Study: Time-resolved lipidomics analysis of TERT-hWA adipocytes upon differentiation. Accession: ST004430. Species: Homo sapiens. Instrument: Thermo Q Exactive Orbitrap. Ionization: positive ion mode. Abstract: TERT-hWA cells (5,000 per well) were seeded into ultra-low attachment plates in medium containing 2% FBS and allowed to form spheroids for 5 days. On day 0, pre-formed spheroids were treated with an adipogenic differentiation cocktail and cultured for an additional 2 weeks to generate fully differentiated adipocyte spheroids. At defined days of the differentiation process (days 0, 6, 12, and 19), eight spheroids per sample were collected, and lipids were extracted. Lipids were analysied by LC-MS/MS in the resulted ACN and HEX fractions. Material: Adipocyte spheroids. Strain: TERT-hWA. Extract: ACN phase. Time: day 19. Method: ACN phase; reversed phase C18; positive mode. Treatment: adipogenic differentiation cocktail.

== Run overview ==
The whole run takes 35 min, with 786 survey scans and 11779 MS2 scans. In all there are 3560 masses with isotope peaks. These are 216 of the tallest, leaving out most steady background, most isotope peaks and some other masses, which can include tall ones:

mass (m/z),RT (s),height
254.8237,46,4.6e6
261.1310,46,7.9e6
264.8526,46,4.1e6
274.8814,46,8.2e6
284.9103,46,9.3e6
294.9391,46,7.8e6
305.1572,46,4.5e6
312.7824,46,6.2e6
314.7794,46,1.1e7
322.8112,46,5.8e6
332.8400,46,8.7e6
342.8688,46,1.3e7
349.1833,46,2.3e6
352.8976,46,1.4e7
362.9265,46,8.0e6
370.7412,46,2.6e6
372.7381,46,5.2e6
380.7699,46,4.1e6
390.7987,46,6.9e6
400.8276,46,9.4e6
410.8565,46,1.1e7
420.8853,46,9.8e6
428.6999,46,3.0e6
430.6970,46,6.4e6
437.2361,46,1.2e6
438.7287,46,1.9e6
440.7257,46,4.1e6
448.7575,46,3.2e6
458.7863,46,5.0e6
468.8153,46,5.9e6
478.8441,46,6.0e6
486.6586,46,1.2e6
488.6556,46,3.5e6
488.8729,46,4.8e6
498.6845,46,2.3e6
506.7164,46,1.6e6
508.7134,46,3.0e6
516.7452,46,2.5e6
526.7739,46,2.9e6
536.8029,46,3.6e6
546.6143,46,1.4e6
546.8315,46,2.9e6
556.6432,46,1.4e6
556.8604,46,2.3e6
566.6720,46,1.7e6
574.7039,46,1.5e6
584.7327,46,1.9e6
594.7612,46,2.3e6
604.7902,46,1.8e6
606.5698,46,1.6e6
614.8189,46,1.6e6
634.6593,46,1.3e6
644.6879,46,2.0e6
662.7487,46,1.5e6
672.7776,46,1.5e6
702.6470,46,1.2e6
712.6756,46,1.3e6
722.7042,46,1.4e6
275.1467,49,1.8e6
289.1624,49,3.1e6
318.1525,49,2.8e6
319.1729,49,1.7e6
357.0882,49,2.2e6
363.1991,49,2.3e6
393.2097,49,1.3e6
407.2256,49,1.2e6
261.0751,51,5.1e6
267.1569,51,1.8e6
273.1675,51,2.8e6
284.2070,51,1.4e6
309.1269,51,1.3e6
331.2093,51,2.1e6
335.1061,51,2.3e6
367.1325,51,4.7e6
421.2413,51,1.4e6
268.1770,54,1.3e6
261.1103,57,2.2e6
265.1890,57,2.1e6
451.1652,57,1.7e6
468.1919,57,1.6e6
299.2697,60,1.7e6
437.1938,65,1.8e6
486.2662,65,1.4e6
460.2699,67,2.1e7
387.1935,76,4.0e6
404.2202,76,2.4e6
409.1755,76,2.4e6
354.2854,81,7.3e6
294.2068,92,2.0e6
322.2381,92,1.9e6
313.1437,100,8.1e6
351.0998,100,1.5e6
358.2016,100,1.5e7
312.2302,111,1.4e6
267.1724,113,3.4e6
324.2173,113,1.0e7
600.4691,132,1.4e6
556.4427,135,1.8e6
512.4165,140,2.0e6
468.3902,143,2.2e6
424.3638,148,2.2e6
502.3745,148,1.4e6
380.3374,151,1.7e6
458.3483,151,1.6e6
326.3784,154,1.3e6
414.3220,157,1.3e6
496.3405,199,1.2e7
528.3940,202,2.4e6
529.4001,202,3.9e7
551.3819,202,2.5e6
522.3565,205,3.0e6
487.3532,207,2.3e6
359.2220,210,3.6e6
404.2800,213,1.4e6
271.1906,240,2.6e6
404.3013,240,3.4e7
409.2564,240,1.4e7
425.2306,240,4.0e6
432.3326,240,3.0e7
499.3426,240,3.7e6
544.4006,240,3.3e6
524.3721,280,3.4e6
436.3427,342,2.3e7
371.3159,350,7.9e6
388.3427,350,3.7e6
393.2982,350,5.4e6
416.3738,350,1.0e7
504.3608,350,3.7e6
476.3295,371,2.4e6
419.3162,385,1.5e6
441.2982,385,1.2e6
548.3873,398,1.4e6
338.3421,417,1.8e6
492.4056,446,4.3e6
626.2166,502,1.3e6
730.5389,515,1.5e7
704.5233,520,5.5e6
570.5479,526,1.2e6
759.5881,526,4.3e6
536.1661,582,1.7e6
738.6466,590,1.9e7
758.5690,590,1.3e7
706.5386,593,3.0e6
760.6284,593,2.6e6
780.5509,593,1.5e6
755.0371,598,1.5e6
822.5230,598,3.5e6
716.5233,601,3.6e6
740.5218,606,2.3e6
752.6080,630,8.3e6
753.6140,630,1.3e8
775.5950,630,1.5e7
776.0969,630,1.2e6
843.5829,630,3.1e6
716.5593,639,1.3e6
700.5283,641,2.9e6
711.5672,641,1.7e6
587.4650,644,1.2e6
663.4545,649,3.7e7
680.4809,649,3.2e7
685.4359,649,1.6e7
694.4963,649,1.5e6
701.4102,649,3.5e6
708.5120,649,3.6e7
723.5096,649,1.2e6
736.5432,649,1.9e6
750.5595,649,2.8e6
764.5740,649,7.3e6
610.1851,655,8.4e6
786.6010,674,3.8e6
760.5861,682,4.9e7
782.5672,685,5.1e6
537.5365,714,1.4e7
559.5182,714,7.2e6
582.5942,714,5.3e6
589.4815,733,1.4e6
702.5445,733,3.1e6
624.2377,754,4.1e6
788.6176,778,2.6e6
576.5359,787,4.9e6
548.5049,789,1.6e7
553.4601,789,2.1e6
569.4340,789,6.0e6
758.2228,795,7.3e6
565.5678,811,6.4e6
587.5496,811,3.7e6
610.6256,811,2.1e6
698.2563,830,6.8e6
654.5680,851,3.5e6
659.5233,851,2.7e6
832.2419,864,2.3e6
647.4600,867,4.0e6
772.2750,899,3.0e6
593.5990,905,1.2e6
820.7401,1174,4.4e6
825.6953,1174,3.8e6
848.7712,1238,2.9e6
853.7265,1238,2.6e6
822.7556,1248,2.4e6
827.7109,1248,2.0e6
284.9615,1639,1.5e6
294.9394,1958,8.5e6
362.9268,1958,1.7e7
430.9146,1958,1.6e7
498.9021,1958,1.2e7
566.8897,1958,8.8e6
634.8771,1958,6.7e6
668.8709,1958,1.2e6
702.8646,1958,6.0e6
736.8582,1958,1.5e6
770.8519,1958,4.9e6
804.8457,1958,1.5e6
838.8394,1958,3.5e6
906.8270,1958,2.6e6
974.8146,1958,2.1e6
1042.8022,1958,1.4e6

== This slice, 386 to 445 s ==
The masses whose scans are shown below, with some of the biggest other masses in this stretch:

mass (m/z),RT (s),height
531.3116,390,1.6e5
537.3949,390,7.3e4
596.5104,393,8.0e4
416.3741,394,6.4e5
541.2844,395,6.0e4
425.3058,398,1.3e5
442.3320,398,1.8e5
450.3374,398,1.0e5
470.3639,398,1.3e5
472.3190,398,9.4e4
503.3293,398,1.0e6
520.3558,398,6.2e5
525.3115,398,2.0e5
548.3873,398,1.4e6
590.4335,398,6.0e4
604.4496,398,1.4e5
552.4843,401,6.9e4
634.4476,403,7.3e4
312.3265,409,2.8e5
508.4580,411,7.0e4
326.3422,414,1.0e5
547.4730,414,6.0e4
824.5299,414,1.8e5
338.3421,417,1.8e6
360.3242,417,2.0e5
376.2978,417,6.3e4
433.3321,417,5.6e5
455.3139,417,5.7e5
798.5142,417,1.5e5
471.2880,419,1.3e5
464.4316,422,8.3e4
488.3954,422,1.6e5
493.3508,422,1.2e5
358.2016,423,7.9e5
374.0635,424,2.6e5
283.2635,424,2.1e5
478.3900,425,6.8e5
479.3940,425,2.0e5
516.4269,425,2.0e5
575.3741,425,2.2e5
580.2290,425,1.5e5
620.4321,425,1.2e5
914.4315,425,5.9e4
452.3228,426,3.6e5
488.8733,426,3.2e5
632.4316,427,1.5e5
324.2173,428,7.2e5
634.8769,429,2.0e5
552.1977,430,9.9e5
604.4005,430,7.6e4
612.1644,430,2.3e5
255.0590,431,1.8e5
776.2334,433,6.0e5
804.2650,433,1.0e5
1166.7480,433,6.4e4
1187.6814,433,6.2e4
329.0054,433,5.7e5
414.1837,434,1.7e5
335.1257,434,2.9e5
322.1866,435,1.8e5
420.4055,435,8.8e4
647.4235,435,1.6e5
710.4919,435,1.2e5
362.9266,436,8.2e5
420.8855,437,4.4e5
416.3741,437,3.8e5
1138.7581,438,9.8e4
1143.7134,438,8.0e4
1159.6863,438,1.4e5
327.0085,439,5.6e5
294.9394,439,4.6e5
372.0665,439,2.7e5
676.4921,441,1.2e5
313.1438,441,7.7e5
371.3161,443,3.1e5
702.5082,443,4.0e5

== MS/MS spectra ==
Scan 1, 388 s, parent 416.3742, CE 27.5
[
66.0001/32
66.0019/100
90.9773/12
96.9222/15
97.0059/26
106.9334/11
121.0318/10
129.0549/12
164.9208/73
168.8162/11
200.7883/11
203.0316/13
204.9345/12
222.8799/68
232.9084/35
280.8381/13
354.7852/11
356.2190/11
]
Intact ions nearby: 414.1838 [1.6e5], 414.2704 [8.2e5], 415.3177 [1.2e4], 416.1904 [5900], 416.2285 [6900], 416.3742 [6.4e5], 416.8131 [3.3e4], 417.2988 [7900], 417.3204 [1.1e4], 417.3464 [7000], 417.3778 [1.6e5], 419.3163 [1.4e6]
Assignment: Ion formula probably C24H50NO4+. A better scan would help confirm this. Some main peaks are unassigned, so the spectrum may be mixed.

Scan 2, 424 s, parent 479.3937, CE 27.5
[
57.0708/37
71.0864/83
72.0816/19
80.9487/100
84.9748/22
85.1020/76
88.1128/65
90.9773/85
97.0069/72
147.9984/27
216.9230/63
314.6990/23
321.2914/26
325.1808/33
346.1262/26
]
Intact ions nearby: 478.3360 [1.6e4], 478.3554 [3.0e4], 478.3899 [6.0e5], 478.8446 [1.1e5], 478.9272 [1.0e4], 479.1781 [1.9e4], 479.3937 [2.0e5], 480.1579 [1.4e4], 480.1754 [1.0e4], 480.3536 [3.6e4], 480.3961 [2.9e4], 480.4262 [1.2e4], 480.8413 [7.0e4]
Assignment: Ion formula probably C29H52NO4+. What was isolated is the M+1 isotope of that ion.

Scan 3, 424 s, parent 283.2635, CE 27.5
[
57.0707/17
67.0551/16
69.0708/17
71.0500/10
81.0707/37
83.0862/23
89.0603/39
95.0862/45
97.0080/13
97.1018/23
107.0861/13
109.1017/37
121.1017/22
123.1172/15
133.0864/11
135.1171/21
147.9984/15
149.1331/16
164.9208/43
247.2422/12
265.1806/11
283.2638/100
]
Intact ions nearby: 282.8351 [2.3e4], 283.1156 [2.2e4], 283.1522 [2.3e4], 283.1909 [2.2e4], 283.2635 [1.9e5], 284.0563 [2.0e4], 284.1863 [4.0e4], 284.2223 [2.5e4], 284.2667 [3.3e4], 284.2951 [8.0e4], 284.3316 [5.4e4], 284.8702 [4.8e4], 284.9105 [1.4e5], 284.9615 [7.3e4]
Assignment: C18H35O2+; most likely C18H34O2 as [M+H]+. No structure assigned. (p = 0.78).
Annotated peaks:
  57.0707 = C4H9+
  67.0551 = C5H7+
  69.0708 = C5H9+
  71.0500 = C4H7O+
  81.0707 = C6H9+
  83.0862 = C6H11+
  95.0862 = C7H11+ loss of C11H24O2
  97.1018 = C7H13+ loss of C11H22O2
  107.0861 = C8H11+
  109.1017 = C8H13+ loss of C10H22O2
  121.1017 = C9H13+
  123.1172 = C9H15+ loss of C9H20O2
  135.1171 = C10H15+
  149.1331 = C11H17+
  247.2422 = C18H31+ loss of 2 H2O
  283.2638 = C18H35O2+ precursor

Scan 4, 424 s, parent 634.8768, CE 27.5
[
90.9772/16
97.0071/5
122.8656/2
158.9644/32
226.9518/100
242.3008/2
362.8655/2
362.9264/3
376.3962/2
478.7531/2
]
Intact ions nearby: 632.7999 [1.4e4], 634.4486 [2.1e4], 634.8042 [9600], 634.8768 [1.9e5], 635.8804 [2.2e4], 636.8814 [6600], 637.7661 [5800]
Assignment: Likely salt cluster ion. (p = 0.80)

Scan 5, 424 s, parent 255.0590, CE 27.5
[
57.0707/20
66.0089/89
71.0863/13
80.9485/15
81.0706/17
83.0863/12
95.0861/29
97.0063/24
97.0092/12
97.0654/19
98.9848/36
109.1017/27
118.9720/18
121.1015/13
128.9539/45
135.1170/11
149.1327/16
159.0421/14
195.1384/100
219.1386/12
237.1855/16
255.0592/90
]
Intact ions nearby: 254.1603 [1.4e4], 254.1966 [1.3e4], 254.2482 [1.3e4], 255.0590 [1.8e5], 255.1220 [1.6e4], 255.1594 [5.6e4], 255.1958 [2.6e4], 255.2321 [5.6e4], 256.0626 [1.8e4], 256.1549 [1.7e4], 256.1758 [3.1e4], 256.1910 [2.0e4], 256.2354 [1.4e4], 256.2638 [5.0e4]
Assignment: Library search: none. No formula scored well.

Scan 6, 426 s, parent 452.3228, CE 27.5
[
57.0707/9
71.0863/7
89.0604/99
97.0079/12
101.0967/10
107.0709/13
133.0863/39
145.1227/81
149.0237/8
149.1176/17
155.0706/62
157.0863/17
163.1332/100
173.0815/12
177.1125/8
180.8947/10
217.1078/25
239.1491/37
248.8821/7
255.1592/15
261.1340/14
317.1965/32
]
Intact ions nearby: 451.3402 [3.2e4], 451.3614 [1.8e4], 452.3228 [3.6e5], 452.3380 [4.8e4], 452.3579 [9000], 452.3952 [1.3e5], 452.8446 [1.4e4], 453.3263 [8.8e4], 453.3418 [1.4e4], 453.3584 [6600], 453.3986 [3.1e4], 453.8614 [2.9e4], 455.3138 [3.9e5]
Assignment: [M+NH4]+ of C22H42O8, probably Bis[2-(2-butoxyethoxy)ethyl] hexandioate, CCCCOCCOCCOC(=O)CCCCC(=O)OCCOCCOCCCC. (p = 0.71).
Annotated peaks:
  57.0707 = C4H9+
  71.0863 = C5H11+
  89.0604 = C4H9O2+
  101.0967 = C6H13O+
  107.0709 = C4H11O3+
  133.0863 = C6H13O3+
  145.1227 = C8H17O2+
  149.0237 = C8H5O3+
  149.1176 = C7H17O3+
  155.0706 = C8H11O3+
  157.0863 = C8H13O3+
  163.1332 = C8H19O3+
  173.0815 = C8H13O4+
  177.1125 = C8H17O4+
  217.1078 = C10H17O5+
  239.1491 = C10H23O6+
Chance of each structure for C22H42O8 [M+NH4]+:
  Bis[2-(2-butoxyethoxy)ethyl] hexandioate, CCCCOCCOCCOC(=O)CCCCC(=O)OCCOCCOCCCC 0.71
  other 0.29

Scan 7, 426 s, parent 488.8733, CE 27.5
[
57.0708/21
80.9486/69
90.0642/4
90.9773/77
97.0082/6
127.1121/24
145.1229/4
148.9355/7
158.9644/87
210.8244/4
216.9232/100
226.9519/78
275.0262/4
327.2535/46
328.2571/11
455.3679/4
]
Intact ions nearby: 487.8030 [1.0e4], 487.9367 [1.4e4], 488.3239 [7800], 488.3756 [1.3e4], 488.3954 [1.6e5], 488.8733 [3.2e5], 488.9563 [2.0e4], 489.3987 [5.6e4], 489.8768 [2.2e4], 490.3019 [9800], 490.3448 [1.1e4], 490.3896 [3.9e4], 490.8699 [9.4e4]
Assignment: Likely inorganic or metal-containing ion. (p = 0.80)

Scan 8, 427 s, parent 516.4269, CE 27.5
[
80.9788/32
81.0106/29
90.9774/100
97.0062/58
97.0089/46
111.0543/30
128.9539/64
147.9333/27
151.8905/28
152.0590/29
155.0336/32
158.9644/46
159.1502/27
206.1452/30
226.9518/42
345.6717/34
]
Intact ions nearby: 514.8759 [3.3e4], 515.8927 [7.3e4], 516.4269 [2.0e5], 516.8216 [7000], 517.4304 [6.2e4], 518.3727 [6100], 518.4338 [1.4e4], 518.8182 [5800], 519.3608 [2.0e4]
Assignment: Ion formula probably C29H58NO6+. The call may need more than this one scan. Some main peaks are unassigned, so the spectrum may be mixed.

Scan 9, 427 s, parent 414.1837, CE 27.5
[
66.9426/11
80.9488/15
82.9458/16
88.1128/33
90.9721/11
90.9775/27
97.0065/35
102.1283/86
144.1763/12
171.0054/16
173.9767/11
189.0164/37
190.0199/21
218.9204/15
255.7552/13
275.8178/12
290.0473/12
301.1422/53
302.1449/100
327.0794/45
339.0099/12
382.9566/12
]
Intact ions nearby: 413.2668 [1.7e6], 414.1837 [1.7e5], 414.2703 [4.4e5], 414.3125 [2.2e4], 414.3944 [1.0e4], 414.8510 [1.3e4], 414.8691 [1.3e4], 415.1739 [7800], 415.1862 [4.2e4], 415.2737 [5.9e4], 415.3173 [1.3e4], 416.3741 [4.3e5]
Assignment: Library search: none. No formula scored well. Fragments with one fitting formula: 102.1283 C6H16N+, 88.1128 C5H14N+. The spectrum may be mixed.

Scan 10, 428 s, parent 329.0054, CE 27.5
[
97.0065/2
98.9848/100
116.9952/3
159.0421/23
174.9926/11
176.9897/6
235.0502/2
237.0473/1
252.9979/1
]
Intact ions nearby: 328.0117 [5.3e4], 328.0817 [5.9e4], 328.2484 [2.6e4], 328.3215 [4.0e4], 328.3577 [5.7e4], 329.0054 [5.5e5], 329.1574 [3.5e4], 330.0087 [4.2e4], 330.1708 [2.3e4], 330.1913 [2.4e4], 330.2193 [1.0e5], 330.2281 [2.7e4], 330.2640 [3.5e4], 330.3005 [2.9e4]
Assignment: Ion formula probably C9H19Cl3O4P+. What was isolated is the M+2 isotope of that ion.

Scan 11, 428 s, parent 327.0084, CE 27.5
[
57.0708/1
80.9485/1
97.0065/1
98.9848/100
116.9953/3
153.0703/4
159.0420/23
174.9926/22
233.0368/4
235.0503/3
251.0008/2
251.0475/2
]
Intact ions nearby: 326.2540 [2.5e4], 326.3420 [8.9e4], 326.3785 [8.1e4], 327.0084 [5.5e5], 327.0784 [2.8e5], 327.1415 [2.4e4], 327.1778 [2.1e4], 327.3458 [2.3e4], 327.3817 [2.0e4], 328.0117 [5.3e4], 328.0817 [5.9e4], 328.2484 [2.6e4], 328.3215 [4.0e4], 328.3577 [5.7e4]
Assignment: Ion formula probably C9H19Cl3O4P+.

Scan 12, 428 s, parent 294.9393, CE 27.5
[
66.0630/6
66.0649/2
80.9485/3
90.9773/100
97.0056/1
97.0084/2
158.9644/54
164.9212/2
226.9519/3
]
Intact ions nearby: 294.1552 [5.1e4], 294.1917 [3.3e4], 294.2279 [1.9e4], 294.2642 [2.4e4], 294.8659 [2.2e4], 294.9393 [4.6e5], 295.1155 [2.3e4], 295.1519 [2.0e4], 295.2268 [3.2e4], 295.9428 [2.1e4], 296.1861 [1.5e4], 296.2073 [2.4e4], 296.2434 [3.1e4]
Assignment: Likely salt cluster ion. (p = 0.80)

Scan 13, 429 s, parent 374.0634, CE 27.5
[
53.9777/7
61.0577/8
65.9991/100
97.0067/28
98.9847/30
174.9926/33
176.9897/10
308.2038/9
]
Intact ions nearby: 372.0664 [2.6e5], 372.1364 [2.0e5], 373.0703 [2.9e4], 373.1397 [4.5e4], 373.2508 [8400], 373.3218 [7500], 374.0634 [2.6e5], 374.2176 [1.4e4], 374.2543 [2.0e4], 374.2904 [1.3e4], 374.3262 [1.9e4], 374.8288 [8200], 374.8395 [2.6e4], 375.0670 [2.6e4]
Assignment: Likely inorganic or metal-containing ion. A better scan would help confirm this. (p = 0.78)

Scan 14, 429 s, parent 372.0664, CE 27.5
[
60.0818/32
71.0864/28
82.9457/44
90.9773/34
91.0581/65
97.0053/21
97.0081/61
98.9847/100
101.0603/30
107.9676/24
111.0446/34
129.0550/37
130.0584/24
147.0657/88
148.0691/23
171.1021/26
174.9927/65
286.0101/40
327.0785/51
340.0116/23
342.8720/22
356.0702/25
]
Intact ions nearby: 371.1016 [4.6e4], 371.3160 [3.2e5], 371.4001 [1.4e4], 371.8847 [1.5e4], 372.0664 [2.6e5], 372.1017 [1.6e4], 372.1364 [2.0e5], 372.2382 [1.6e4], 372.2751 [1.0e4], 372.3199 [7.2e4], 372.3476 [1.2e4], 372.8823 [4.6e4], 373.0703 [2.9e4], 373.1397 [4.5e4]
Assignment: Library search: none. No formula scored well. Fragments with one fitting formula: 171.1021 C9H15O3+, 147.0657 C6H11O4+, 129.0550 C6H9O3+, 111.0446 C6H7O2+, 101.0603 C5H9O2+. The spectrum may be mixed.

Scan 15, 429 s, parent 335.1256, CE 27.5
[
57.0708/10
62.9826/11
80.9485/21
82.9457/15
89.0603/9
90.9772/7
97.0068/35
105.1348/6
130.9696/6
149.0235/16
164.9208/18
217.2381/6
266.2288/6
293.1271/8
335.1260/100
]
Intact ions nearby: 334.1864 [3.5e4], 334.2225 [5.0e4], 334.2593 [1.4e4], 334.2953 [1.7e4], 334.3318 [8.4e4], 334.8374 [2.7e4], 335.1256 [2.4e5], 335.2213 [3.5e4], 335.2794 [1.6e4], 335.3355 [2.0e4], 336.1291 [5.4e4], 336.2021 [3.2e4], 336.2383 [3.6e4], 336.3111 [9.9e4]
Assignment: The ion is C19H20NaO4+. Another ion of the same compound would help confirm this.

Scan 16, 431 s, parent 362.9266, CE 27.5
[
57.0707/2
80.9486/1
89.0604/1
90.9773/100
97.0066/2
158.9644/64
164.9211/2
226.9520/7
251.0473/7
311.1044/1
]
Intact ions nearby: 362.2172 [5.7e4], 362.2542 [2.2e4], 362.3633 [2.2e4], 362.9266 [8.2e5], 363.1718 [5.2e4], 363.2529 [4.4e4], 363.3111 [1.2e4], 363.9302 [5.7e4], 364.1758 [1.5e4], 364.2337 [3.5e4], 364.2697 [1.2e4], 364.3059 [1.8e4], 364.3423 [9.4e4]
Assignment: Likely salt cluster ion. (p = 0.94)

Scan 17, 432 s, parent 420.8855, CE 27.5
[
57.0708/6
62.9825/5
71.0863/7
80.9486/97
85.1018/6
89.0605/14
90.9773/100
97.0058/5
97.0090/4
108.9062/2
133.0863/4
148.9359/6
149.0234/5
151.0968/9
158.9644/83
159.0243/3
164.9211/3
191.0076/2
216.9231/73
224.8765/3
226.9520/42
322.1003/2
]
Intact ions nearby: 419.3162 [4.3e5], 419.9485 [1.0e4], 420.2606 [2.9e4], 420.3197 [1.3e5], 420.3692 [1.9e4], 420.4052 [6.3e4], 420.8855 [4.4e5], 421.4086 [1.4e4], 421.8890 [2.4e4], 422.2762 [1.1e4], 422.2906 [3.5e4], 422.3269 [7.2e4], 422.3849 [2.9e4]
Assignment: Likely inorganic or metal-containing ion. (p = 0.80)

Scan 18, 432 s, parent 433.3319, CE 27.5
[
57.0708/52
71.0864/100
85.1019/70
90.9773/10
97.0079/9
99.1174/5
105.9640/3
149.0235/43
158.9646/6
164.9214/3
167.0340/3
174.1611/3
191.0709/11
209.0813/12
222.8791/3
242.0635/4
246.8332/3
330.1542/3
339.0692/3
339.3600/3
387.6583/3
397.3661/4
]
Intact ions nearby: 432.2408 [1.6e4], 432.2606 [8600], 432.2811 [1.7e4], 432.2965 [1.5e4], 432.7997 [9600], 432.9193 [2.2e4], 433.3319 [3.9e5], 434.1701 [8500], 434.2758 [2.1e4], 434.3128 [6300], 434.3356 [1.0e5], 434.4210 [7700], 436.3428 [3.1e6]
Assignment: C27H45O4+; most likely C27H44O4 as [M+H]+. No structure assigned. (p = 0.89).
Annotated peaks:
  57.0708 = C4H9+
  71.0864 = C5H11+
  85.1019 = C6H13+
  99.1174 = C7H15+
  149.0235 = C8H5O3+
  191.0709 = C11H11O3+
  209.0813 = C11H13O4+
Chance of each structure for C27H44O4 [M+H]+:
  CC(C)CCCCCCCOC(=O)c1ccccc1C(=O)OCCCCCCC(C)C 0.14
  2-O-decyl 1-O-nonyl benzene-1,2-dicarboxylate, CCCCCCCCCCOC(=O)c1ccccc1C(=O)OCCCCCCCCC 0.09
  other 0.77

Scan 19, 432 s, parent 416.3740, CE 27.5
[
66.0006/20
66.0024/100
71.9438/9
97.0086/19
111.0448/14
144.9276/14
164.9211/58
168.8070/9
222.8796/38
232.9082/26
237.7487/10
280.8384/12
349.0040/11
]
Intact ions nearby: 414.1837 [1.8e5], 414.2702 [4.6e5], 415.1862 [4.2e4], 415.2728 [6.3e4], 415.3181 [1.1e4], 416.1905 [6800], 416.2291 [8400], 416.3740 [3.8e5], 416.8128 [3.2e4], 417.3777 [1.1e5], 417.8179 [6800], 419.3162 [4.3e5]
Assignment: Ion formula probably C24H50NO4+. A better scan would help confirm this. Some main peaks are unassigned, so the spectrum may be mixed.

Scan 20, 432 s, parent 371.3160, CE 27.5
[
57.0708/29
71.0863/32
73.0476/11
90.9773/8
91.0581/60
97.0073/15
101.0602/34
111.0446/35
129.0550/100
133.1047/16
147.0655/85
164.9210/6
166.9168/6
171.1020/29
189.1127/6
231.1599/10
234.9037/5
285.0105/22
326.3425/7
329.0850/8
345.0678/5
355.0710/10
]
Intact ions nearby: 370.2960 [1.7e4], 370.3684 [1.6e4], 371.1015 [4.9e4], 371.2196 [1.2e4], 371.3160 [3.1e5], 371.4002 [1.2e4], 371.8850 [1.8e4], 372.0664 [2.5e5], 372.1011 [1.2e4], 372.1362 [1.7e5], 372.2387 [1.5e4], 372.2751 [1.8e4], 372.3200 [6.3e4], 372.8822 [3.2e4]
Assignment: Tentatively Di(2-ethylhexyl) adipate, CCCCC(CC)COC(=O)CCCCC(=O)OCC(CC)CCCC (C22H42O4, [M+H]+). (p = 0.66). Likely class: Fatty Acyls.
Annotated peaks:
  57.0708 = C4H9+
  71.0863 = C5H11+
  101.0602 = C5H9O2+
  111.0446 = C6H7O2+
  129.0550 = C6H9O3+
  147.0655 = C6H11O4+
  171.1020 = C9H15O3+
  189.1127 = C9H17O4+ loss of C13H26
  231.1599 = C12H23O4+ loss of C10H20
Chance of each structure for C22H42O4 [M+H]+:
  Di(2-ethylhexyl) adipate, CCCCC(CC)COC(=O)CCCCC(=O)OCC(CC)CCCC 0.66
  Dioctyl adipate, CCCCCCCCOC(=O)CCCCC(=O)OCCCCCCCC 0.08
  other 0.26

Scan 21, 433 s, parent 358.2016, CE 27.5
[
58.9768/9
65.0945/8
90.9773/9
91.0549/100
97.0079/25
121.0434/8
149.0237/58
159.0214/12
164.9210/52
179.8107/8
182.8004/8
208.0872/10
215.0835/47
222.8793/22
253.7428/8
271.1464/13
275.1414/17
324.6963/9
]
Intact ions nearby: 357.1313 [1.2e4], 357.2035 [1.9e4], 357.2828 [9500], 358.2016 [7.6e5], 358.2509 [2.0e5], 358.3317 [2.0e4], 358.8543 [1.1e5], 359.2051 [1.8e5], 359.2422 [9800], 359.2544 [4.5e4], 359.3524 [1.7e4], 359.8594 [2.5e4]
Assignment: Ion formula probably C21H28NO4+. The call may need more than this one scan.

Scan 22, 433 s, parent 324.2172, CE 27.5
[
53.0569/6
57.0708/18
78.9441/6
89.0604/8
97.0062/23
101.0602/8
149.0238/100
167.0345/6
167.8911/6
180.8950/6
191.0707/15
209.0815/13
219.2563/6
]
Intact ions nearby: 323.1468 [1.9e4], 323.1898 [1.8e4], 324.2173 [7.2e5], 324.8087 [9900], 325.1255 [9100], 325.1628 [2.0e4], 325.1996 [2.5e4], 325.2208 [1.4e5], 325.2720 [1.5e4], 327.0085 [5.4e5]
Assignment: C18H30NO4+; most likely C18H26O4 as [M+NH4]+. No structure assigned. (p = 0.73). Likely class: Benzene and substituted derivatives.
Annotated peaks:
  57.0708 = C4H9+
  101.0602 = C5H9O2+
  149.0238 = C8H5O3+
  167.0345 = C8H7O4+ loss of C10H23N
  209.0815 = C11H13O4+ loss of C7H17N
Chance of each structure for C18H26O4 [M+NH4]+:
  2-O-heptyl 1-O-propyl benzene-1,2-dicarboxylate, CCCCCCCOC(=O)c1ccccc1C(=O)OCCC 0.16
  CCCOC(=O)c1ccccc1C(=O)OC(C(C)C)C(C)C 0.06
  4-O-heptyl 1-O-propyl benzene-1,4-dicarboxylate, CCCCCCCOC(=O)c1ccc(C(=O)OCCC)cc1 0.05
  3-O-heptyl 1-O-propyl benzene-1,3-dicarboxylate, CCCCCCCOC(=O)c1cccc(C(=O)OCCC)c1 0.03
  other 0.70

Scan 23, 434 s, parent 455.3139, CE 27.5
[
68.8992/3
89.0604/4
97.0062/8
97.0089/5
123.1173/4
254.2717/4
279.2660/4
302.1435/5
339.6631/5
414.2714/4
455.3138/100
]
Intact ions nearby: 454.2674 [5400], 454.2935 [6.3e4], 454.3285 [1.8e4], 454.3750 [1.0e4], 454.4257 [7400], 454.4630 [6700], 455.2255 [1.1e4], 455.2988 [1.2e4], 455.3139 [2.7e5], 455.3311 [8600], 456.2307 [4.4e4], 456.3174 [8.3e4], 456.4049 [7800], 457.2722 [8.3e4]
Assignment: Comes out with scan 18, and the two masses fit one molecule, C27H44O4, as [M+H]+ there and [M+Na]+ here. That would make the ion C27H44NaO4+.

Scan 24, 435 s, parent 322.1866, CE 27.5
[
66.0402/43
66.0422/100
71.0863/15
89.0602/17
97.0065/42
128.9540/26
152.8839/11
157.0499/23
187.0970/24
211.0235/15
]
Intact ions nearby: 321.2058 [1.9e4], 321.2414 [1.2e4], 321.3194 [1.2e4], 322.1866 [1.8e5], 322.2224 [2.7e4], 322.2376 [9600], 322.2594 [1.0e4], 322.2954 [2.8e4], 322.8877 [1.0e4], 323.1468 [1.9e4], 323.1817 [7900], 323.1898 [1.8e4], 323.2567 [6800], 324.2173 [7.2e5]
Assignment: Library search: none. No formula scored well. Fragments with one fitting formula: 89.0602 C4H9O2+. Commonly read as 89.0602 (polyethylene glycol unit), though other structures fit.

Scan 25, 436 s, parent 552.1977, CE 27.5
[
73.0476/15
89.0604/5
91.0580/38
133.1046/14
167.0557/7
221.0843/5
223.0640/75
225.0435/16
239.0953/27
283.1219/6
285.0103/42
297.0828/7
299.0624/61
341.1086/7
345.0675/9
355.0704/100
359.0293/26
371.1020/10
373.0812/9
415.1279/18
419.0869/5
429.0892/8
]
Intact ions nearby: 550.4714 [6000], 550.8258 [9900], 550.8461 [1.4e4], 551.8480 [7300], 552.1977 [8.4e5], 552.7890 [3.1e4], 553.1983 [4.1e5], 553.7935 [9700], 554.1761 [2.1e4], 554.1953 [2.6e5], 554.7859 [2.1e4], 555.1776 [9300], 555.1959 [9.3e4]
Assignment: Likely siloxane background ion. (p = 0.95)

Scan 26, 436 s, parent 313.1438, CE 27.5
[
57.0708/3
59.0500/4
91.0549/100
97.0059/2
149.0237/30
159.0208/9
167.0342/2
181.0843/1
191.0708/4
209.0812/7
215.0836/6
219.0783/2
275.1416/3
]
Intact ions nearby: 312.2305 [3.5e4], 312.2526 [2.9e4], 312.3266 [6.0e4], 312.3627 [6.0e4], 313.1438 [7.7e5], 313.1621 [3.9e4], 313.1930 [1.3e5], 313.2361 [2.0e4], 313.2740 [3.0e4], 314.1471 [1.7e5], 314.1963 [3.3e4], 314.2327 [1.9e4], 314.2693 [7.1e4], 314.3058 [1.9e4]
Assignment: Likely Benzyl butyl phthalate, CCCCOC(=O)c1ccccc1C(=O)OCc1ccccc1 or a close isomer (C19H20O4, [M+H]+). (p = 0.83).
Annotated peaks:
  91.0549 = C7H7+
  149.0237 = C8H5O3+ loss of C11H16O
  209.0812 = C11H13O4+ loss of C8H8

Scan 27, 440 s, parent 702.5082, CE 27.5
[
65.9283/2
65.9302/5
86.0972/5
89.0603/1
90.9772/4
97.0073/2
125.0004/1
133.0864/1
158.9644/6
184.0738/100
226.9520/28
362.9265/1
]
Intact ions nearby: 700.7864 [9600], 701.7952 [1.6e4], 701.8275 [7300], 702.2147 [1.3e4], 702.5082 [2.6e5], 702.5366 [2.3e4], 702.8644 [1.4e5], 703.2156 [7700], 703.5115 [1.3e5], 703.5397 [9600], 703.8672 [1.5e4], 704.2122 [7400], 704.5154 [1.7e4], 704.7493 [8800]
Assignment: Fragments are those of a phosphatidylcholine. Mass fits PC 30:2, C38H72NO8P, as [M+H]+. Only the total of carbons and double bonds is known.
Annotated peaks:
  86.0972 = C5H12N+
  184.0738 = C5H15NO4P+

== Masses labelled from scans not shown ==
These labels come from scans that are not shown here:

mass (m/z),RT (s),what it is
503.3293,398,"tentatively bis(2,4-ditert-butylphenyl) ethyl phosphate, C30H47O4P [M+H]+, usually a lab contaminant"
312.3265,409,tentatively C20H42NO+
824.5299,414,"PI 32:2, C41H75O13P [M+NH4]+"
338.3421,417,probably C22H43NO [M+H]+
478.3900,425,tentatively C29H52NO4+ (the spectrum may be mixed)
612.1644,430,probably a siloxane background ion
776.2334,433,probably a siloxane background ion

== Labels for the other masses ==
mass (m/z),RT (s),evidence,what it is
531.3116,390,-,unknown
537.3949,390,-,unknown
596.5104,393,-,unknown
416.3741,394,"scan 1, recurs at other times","tentatively C24H50NO4+ (the spectrum may be mixed) (perhaps background, or a peak's tail)"
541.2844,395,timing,"probably [M+K]+ of the molecule that gives 503.3293 (tentatively bis(2,4-ditert-butylphenyl) ethyl phosphate), usually a lab contaminant"
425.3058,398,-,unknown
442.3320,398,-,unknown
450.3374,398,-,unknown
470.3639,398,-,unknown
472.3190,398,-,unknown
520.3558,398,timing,"probably [M+NH4]+ of the molecule that gives 503.3293 (tentatively bis(2,4-ditert-butylphenyl) ethyl phosphate), usually a lab contaminant"
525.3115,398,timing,"probably [M+Na]+ of the molecule that gives 503.3293 (tentatively bis(2,4-ditert-butylphenyl) ethyl phosphate), usually a lab contaminant"
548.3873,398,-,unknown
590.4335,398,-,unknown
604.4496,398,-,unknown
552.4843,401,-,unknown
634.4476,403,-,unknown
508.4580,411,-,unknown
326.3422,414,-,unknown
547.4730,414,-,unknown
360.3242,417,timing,probably [M+Na]+ of the molecule that gives 338.3421 (C22H43NO)
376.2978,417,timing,probably [M+K]+ of the molecule that gives 338.3421 (C22H43NO)
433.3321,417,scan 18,probably C27H44O4 [M+H]+
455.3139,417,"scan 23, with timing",probably [M+Na]+ of the molecule that gives 433.3321 (C27H44O4)
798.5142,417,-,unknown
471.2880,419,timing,probably [M+K]+ of the molecule that gives 433.3321 (C27H44O4)
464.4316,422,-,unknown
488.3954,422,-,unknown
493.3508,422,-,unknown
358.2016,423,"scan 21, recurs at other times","tentatively C21H28NO4+ (perhaps background, or a peak's tail)"
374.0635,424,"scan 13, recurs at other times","probably an inorganic or metal-containing ion (perhaps background, or a peak's tail)"
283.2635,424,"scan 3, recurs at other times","probably C18H34O2 [M+H]+ (perhaps background, or a peak's tail)"
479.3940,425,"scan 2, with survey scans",probably an isotope peak of 478.3900
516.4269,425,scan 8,tentatively C29H58NO6+ (the spectrum may be mixed)
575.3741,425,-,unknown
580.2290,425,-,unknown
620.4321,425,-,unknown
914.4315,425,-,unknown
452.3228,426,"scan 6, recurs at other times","likely Bis[2-(2-butoxyethoxy)ethyl] hexandioate, C22H42O8 [M+NH4]+, usually a lab contaminant (perhaps background, or a peak's tail)"
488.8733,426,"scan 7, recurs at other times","probably an inorganic or metal-containing ion (perhaps background, or a peak's tail)"
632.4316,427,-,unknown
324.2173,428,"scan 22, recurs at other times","probably C18H26O4 [M+NH4]+ (perhaps background, or a peak's tail)"
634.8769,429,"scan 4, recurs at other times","probably a salt cluster ion (perhaps background, or a peak's tail)"
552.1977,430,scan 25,probably a siloxane background ion
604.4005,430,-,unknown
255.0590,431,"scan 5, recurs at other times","unknown (perhaps background, or a peak's tail)"
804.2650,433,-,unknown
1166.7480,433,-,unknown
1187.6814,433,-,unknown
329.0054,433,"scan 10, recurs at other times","perhaps an isotope peak of C9H19Cl3O4P+ (perhaps background, or a peak's tail)"
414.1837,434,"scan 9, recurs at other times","unknown (perhaps background, or a peak's tail)"
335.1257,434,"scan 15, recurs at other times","probably C19H20NaO4+ (perhaps background, or a peak's tail)"
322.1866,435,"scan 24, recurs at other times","unknown (perhaps background, or a peak's tail)"
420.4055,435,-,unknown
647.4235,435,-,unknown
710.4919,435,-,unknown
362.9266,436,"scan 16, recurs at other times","probably a salt cluster ion (perhaps background, or a peak's tail)"
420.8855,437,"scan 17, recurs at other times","probably an inorganic or metal-containing ion (perhaps background, or a peak's tail)"
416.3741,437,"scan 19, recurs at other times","tentatively C24H50NO4+ (the spectrum may be mixed) (perhaps background, or a peak's tail)"
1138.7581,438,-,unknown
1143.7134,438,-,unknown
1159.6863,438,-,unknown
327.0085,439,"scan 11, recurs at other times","tentatively C9H19Cl3O4P+ (perhaps background, or a peak's tail)"
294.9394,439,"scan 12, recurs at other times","probably a salt cluster ion (perhaps background, or a peak's tail)"
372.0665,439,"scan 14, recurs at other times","unknown (perhaps background, or a peak's tail)"
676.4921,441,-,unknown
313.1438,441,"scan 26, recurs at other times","likely Benzyl butyl phthalate or an isomer, C19H20O4 [M+H]+, usually a lab contaminant (perhaps background, or a peak's tail)"
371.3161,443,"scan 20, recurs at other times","tentatively Di(2-ethylhexyl) adipate, C22H42O4 [M+H]+, usually a lab contaminant (perhaps background, or a peak's tail)"
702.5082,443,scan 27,"PC 30:2, C38H72NO8P [M+H]+"

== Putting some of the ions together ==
- At 398 s, 4 masses probably come from one molecule, tentatively bis(2,4-ditert-butylphenyl) ethyl phosphate (C30H47O4P), usually a lab contaminant: 503.3293 [M+H]+, 525.3115 [M+Na]+, 520.3558 [M+NH4]+ and 541.2844 [M+K]+.
- At 417 s, 3 masses probably come from one molecule, C27H44O4: 433.3321 [M+H]+, 455.3139 [M+Na]+ and 471.2880 [M+K]+.
- At 417 s, 3 masses probably come from one molecule, C22H43NO: 338.3421 [M+H]+, 360.3242 [M+Na]+ and 376.2978 [M+K]+.